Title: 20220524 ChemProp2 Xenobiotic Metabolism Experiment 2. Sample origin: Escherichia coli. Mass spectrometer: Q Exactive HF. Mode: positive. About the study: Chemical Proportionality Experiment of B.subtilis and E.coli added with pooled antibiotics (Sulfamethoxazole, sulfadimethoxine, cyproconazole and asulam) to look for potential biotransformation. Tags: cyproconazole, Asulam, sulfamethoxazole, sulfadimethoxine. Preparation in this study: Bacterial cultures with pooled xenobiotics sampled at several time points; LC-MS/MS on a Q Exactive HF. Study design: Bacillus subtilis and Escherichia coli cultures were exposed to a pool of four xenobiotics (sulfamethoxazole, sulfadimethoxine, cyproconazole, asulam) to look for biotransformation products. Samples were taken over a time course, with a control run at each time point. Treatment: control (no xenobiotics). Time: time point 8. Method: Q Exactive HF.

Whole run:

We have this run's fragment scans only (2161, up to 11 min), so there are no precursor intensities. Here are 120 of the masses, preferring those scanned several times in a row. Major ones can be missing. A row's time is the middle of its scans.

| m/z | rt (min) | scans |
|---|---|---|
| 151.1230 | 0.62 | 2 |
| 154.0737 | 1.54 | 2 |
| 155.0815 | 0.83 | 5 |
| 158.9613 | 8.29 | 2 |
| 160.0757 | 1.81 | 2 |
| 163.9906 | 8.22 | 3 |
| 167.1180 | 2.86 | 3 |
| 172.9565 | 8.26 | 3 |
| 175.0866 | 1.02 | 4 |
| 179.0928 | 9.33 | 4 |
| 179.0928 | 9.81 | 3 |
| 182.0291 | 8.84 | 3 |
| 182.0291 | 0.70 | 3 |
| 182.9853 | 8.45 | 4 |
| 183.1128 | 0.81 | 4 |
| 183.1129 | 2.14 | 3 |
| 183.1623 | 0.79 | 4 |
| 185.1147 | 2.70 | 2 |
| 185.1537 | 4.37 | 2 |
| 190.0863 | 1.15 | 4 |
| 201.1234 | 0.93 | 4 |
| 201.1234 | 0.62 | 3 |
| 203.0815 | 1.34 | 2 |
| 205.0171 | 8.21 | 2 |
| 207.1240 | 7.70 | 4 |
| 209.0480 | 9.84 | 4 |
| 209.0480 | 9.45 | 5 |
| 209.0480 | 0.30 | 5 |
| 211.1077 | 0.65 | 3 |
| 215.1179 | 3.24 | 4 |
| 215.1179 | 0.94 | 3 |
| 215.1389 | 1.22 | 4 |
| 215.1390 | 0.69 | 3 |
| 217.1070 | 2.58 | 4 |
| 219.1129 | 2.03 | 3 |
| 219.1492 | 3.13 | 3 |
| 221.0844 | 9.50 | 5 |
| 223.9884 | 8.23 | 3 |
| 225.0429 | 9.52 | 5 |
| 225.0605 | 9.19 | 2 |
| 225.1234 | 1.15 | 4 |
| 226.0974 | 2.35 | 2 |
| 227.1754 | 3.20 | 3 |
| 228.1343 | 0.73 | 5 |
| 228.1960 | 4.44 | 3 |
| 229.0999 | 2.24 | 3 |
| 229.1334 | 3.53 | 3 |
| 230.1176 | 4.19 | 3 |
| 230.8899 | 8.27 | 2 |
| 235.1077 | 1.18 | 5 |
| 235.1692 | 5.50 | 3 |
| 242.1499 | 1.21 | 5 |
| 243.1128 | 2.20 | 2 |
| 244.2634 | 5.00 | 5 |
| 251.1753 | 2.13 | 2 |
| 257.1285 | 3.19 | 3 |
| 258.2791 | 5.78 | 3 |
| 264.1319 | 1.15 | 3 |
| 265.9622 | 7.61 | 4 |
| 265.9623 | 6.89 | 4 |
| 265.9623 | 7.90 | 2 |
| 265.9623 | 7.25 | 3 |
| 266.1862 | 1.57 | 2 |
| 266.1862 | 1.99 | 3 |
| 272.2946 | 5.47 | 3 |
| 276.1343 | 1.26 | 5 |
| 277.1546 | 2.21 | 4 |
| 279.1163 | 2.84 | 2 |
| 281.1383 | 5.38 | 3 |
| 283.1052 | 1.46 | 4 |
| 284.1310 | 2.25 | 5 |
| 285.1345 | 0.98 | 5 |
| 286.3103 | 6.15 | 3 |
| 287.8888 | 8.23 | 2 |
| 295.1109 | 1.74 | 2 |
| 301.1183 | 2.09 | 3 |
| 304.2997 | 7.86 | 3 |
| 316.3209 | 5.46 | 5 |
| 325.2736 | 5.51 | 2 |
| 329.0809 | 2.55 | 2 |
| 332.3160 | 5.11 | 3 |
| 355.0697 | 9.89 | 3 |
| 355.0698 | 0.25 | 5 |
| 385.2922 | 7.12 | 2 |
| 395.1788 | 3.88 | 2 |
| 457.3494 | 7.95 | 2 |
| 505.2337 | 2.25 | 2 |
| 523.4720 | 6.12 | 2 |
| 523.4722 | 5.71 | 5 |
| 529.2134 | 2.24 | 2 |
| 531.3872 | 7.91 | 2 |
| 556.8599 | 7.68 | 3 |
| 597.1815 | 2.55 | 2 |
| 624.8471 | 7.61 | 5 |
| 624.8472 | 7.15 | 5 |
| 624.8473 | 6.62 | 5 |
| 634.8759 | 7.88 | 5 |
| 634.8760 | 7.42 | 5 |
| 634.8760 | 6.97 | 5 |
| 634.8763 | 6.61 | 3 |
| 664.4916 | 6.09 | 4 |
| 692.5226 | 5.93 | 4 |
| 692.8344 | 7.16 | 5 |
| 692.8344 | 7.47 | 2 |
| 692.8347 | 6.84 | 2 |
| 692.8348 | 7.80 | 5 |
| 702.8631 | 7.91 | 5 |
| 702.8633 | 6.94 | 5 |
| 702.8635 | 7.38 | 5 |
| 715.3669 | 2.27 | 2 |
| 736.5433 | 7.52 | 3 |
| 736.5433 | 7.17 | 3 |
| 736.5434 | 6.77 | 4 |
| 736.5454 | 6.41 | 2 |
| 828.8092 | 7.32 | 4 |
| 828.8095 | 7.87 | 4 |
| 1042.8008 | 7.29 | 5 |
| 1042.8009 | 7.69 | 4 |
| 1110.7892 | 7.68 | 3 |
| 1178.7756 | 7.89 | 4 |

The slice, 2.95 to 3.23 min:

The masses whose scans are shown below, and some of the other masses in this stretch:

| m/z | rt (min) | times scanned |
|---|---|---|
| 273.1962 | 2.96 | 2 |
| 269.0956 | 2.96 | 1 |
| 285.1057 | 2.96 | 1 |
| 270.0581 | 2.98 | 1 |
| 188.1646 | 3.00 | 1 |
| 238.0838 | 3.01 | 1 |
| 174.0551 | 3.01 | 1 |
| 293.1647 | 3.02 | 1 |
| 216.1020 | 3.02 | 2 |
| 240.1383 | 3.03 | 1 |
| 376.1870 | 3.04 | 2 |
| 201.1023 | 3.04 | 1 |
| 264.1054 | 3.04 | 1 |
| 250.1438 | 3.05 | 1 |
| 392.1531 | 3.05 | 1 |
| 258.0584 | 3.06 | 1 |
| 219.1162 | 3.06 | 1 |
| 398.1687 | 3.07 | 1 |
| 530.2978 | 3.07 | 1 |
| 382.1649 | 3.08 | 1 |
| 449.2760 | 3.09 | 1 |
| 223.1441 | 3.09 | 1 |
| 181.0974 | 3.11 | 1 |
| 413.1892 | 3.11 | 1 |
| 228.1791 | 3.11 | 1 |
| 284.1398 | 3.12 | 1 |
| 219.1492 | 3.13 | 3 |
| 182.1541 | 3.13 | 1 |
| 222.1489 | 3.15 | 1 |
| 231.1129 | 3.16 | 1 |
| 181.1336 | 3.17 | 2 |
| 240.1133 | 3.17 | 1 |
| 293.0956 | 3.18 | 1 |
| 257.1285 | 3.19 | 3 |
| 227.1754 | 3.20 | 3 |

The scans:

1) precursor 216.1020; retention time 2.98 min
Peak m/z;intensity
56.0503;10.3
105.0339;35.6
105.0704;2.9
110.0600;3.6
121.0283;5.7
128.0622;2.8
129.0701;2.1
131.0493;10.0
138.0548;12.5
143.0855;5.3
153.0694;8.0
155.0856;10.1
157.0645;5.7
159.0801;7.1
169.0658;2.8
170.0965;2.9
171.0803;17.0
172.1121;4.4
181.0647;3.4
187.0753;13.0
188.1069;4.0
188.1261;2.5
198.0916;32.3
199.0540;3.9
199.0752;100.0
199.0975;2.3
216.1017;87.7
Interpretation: Likely formula C13H13NO2 ([M+H]+, ion C13H14NO2+). (p = 0.80).
Annotated peaks: 56.0503 C3H6N+ | 105.0339 C7H5O+ | 121.0283 C7H5O2+ (loss of C6H9N) | 131.0493 C9H7O+ (loss of C4H7NO) | 138.0548 C7H8NO2+ (loss of C6H6) | 143.0855 C11H11+ (loss of C2H3NO2) | 153.0694 C12H9+ (loss of CH5NO2) | 155.0856 C12H11+ (loss of CH3NO2) | 157.0645 C11H9O+ (loss of C2H5NO) | 159.0801 C11H11O+ (loss of C2H3NO) | 171.0803 C12H11O+ (loss of CH3NO) | 172.1121 C12H14N+ (loss of CO2) | 187.0753 C12H11O2+ (loss of CH3N) | 188.1069 C12H14NO+ (loss of CO) | 198.0916 C13H12NO+ (loss of H2O) | 199.0752 C13H11O2+ (loss of NH3) | 216.1017 C13H14NO2+ (precursor)

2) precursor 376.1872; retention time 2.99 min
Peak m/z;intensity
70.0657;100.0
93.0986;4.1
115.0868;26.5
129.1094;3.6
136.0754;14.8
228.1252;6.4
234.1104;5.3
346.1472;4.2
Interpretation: Likely formula C19H25N3O5 ([M+H]+, ion C19H26N3O5+). (p = 0.97).
Possible structures for C19H25N3O5 [M+H]+ (probability): CC(C)C(=O)C(=O)NC(Cc1ccc(O)cc1)C(=O)N1CCCC1C(N)=O (in silico) 14% | other 86%
Annotated peaks: 70.0657 C4H8N+ | 115.0868 C5H11N2O+ | 136.0754 C8H10NO+

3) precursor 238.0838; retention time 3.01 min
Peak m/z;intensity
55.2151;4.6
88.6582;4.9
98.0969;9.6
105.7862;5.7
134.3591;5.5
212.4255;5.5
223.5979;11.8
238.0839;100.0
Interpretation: Elutes with scan 1, and together they fit one molecule, C13H13NO2, as [M+H]+ there and [M+Na]+ here. That would make the ion C13H13NNaO2+.

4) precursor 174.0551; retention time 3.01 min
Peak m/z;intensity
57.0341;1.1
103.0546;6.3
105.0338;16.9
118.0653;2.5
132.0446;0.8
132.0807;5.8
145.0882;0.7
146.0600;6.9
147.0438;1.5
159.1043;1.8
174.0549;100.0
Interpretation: Best ion formula, uncertain: C10H8NO2+. (p = 0.73).
Annotated peaks: 103.0546 C8H7+ (loss of C2HNO2) | 105.0338 C7H5O+ (loss of C3H3NO) | 118.0653 C8H8N+ (loss of C2O2) | 132.0446 C8H6NO+ (loss of C2H2O) | 146.0600 C9H8NO+ (loss of CO) | 147.0438 C9H7O2+ (loss of HCN) | 174.0549 C10H8NO2+ (precursor)

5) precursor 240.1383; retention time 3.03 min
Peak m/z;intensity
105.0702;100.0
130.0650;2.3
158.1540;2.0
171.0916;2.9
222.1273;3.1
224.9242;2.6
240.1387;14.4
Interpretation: The ion is C16H18NO+. (p = 0.99).
Annotated peaks: 105.0702 C8H9+ | 240.1387 C16H18NO+ (precursor)

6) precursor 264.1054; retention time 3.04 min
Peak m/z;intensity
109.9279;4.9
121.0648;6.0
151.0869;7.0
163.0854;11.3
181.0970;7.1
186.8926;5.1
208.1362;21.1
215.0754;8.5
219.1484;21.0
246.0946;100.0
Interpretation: Candidate ion formulas, none certain: C14H18NO2S+, score 0.59. The first would be C14H17NO2S as [M+H]+. Under C14H18NO2S+: fragments: 246.0946 C14H16NOS+, 121.0648 C8H9O+. Losses from the precursor: H2O to 246.0946.

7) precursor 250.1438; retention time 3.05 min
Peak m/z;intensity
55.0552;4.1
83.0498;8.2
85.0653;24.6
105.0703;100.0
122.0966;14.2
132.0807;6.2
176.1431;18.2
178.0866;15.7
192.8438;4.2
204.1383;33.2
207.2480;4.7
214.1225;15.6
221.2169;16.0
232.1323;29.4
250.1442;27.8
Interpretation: The ion is C14H20NO3+. (p = 1.00).
Annotated peaks: 55.0552 C4H7+ | 83.0498 C5H7O+ | 85.0653 C5H9O+ | 105.0703 C8H9+ | 122.0966 C8H12N+ | 132.0807 C9H10N+ | 176.1431 C12H18N+ (loss of C2H2O3) | 178.0866 C10H12NO2+ (loss of C4H8O) | 204.1383 C13H18NO+ (loss of CH2O2) | 214.1225 C14H16NO+ (loss of 2 H2O) | 250.1442 C14H20NO3+ (precursor)

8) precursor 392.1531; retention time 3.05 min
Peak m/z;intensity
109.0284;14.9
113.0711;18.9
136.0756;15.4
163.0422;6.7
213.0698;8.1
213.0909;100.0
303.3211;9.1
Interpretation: Low-mass fragments fit 136.0756 C8H10NO+, 113.0711 C5H9N2O+, 109.0284 C6H5O2+. Commonly read as 136.0756 (tyrosine immonium), though other structures fit.

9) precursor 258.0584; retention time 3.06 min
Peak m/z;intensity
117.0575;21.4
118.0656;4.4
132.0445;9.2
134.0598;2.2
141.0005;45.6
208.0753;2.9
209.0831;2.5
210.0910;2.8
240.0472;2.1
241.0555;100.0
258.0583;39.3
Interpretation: Likely formula C14H11NO2S ([M+H]+, ion C14H12NO2S+). (p = 0.93).
Possible structures for C14H11NO2S [M+H]+ (probability): O=S(c1ccc(O)cc1)c1c[nH]c2ccccc12 (in silico) 21% | other 79%
Annotated peaks: 117.0575 C8H7N+• | 118.0656 C8H8N+ | 132.0445 C8H6NO+ | 141.0005 C6H5O2S+ | 241.0555 C14H11NOS+• | 258.0583 C14H12NO2S+ (precursor)

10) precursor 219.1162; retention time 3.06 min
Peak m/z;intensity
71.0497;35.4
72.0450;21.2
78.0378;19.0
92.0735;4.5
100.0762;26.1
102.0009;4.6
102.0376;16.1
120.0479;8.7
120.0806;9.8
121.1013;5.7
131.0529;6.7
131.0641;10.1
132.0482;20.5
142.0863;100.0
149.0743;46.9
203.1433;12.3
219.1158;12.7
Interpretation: Likely formula C9H18N2O2S ([M+H]+, ion C9H19N2O2S+). (p = 0.96).
Possible structures for C9H18N2O2S [M+H]+ (probability): CC(C)C(=O)NCCC(=O)NCCS (in silico) 16% | N-[3-oxo-3-(2-sulfanylethylamino)propyl]butanamide, CCCC(=O)NCCC(=O)NCCS 8% | other 76%
Annotated peaks: 71.0497 C4H7O+ | 72.0450 C3H6NO+ | 78.0378 C2H8NS+ | 100.0762 C5H10NO+ | 102.0009 C3H4NOS+ | 102.0376 C4H8NS+ | 120.0479 C4H10NOS+ (loss of C5H9NO) | 120.0806 C8H10N+ | 121.1013 C9H13+ | 131.0529 C6H11OS+ (loss of C3H8N2O) | 131.0641 C5H11N2S+ (loss of C4H8O2) | 132.0482 C5H10NOS+ (loss of C4H9NO) | 142.0863 C7H12NO2+ (loss of C2H7NS) | 149.0743 C5H13N2OS+ (loss of C4H6O) | 219.1158 C9H19N2O2S+ (precursor)

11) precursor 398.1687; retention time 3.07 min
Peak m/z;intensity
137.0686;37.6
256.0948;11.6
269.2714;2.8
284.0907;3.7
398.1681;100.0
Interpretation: Comes out with scan 2, and together they fit one molecule, C19H25N3O5, as [M+H]+ there and [M+Na]+ here. So this ion is probably C19H25N3NaO5+.
Annotated peaks: 137.0686 C5H10N2NaO+ | 256.0948 C13H15NNaO3+ | 398.1681 C19H25N3NaO5+ (precursor)

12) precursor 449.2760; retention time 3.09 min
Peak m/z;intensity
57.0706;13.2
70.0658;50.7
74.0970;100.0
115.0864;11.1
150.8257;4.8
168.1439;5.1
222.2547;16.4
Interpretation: Low-mass fragments fit 115.0864 C5H11N2O+, 74.0970 C4H12N+.

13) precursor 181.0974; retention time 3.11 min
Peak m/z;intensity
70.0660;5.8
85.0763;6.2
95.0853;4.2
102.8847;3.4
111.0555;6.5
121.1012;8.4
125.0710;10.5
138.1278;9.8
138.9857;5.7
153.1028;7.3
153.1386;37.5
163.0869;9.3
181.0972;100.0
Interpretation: Best ion formula, uncertain: C9H13N2O2+.

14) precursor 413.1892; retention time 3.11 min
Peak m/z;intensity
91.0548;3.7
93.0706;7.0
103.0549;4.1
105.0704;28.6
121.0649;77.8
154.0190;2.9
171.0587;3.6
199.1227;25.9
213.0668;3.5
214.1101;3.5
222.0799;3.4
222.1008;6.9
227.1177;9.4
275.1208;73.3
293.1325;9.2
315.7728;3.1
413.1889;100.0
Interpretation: Best ion formula, uncertain: C23H29N2O3S+. (p = 0.79).
Annotated peaks: 91.0548 C7H7+ | 93.0706 C7H9+ | 103.0549 C8H7+ | 105.0704 C8H9+ | 121.0649 C8H9O+ | 171.0587 C7H11N2OS+ | 199.1227 C13H15N2+ | 213.0668 C12H9N2O2+ | 227.1177 C14H15N2O+ | 275.1208 C15H19N2OS+ | 293.1325 C15H21N2O2S+ | 413.1889 C23H29N2O3S+ (precursor)

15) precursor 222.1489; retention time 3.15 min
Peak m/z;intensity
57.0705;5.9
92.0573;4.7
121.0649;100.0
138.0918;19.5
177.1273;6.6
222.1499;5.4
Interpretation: The ion is C13H20NO2+. (p = 1.00).
Annotated peaks: 57.0705 C4H9+ | 121.0649 C8H9O+ | 138.0918 C8H12NO+ (loss of C5H8O) | 177.1273 C12H17O+ (loss of CH3NO) | 222.1499 C13H20NO2+ (precursor)

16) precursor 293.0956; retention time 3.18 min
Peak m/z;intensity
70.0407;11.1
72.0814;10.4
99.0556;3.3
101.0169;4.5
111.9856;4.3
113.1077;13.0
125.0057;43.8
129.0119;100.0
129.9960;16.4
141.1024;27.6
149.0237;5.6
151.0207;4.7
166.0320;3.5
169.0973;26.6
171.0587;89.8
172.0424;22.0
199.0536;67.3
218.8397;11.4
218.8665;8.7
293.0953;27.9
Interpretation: Likely formula C14H16N2O3S ([M+H]+, ion C14H17N2O3S+). (p = 0.74).
Annotated peaks: 72.0814 C4H10N+ | 101.0169 C3H5N2S+ | 111.9856 C4H2NOS+ | 113.1077 C6H13N2+ | 125.0057 C6H5OS+ | 129.0119 C4H5N2OS+ | 129.9960 C4H4NO2S+ | 141.1024 C7H13N2O+ | 149.0237 C8H5O3+ | 151.0207 C8H7OS+ | 169.0973 C8H13N2O2+ | 171.0587 C7H11N2OS+ | 172.0424 C7H10NO2S+ | 199.0536 C8H11N2O2S+ (loss of C6H6O) | 293.0953 C14H17N2O3S+ (precursor)

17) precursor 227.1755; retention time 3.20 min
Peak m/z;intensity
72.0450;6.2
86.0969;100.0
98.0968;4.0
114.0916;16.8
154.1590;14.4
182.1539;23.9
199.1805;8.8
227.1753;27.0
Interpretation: The ion is C12H23N2O2+. (p = 1.00).
Annotated peaks: 72.0450 C3H6NO+ | 86.0969 C5H12N+ | 98.0968 C6H12N+ | 114.0916 C6H12NO+ | 154.1590 C10H20N+ (loss of C2H3NO2) | 182.1539 C11H20NO+ (loss of CH3NO) | 199.1805 C11H23N2O+ (loss of CO) | 227.1753 C12H23N2O2+ (precursor)

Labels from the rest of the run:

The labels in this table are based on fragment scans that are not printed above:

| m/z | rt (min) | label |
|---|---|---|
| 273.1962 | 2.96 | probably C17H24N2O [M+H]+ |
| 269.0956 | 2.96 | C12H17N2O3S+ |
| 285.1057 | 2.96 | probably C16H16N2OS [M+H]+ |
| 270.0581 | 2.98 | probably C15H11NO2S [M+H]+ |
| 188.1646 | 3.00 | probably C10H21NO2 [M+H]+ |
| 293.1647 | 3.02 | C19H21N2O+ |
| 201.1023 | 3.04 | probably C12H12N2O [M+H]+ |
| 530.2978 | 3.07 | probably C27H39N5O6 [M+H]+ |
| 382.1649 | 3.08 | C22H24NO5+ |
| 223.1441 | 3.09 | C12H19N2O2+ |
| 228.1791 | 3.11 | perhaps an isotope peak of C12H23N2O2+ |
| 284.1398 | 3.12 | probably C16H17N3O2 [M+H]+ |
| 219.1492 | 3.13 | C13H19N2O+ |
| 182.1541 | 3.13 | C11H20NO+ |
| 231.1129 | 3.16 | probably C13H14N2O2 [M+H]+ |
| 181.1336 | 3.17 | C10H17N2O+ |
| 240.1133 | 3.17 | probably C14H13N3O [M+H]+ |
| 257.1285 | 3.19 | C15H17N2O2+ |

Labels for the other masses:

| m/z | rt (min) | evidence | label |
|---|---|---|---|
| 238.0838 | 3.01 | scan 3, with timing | probably [M+Na]+ of the molecule that gives 216.1020 (C13H13NO2) |
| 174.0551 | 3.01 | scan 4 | tentatively C10H8NO2+ |
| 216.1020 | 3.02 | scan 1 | probably C13H13NO2 [M+H]+ |
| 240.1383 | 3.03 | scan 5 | C16H18NO+ |
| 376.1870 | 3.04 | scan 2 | probably C19H25N3O5 [M+H]+ |
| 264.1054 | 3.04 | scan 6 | not assigned |
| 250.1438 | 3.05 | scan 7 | C14H20NO3+ |
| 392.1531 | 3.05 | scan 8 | not assigned |
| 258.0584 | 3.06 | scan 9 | probably C14H11NO2S [M+H]+ |
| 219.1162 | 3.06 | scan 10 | probably C9H18N2O2S [M+H]+ |
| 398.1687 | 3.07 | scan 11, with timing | probably [M+Na]+ of the molecule that gives 376.1870 (C19H25N3O5) |
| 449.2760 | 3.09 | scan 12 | not assigned |
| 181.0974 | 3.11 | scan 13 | tentatively C9H13N2O2+ |
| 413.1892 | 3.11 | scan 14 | tentatively C23H29N2O3S+ |
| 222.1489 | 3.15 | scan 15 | C13H20NO2+ |
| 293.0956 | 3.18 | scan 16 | probably C14H16N2O3S [M+H]+ |
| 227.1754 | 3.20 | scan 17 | C12H23N2O2+ |

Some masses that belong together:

- At 3.02 min, 2 masses probably come from one molecule, C13H13NO2: 216.1020 [M+H]+ and 238.0838 [M+Na]+.
- At 3.04 min, 2 masses probably come from one molecule, C19H25N3O5: 376.1870 [M+H]+ and 398.1687 [M+Na]+.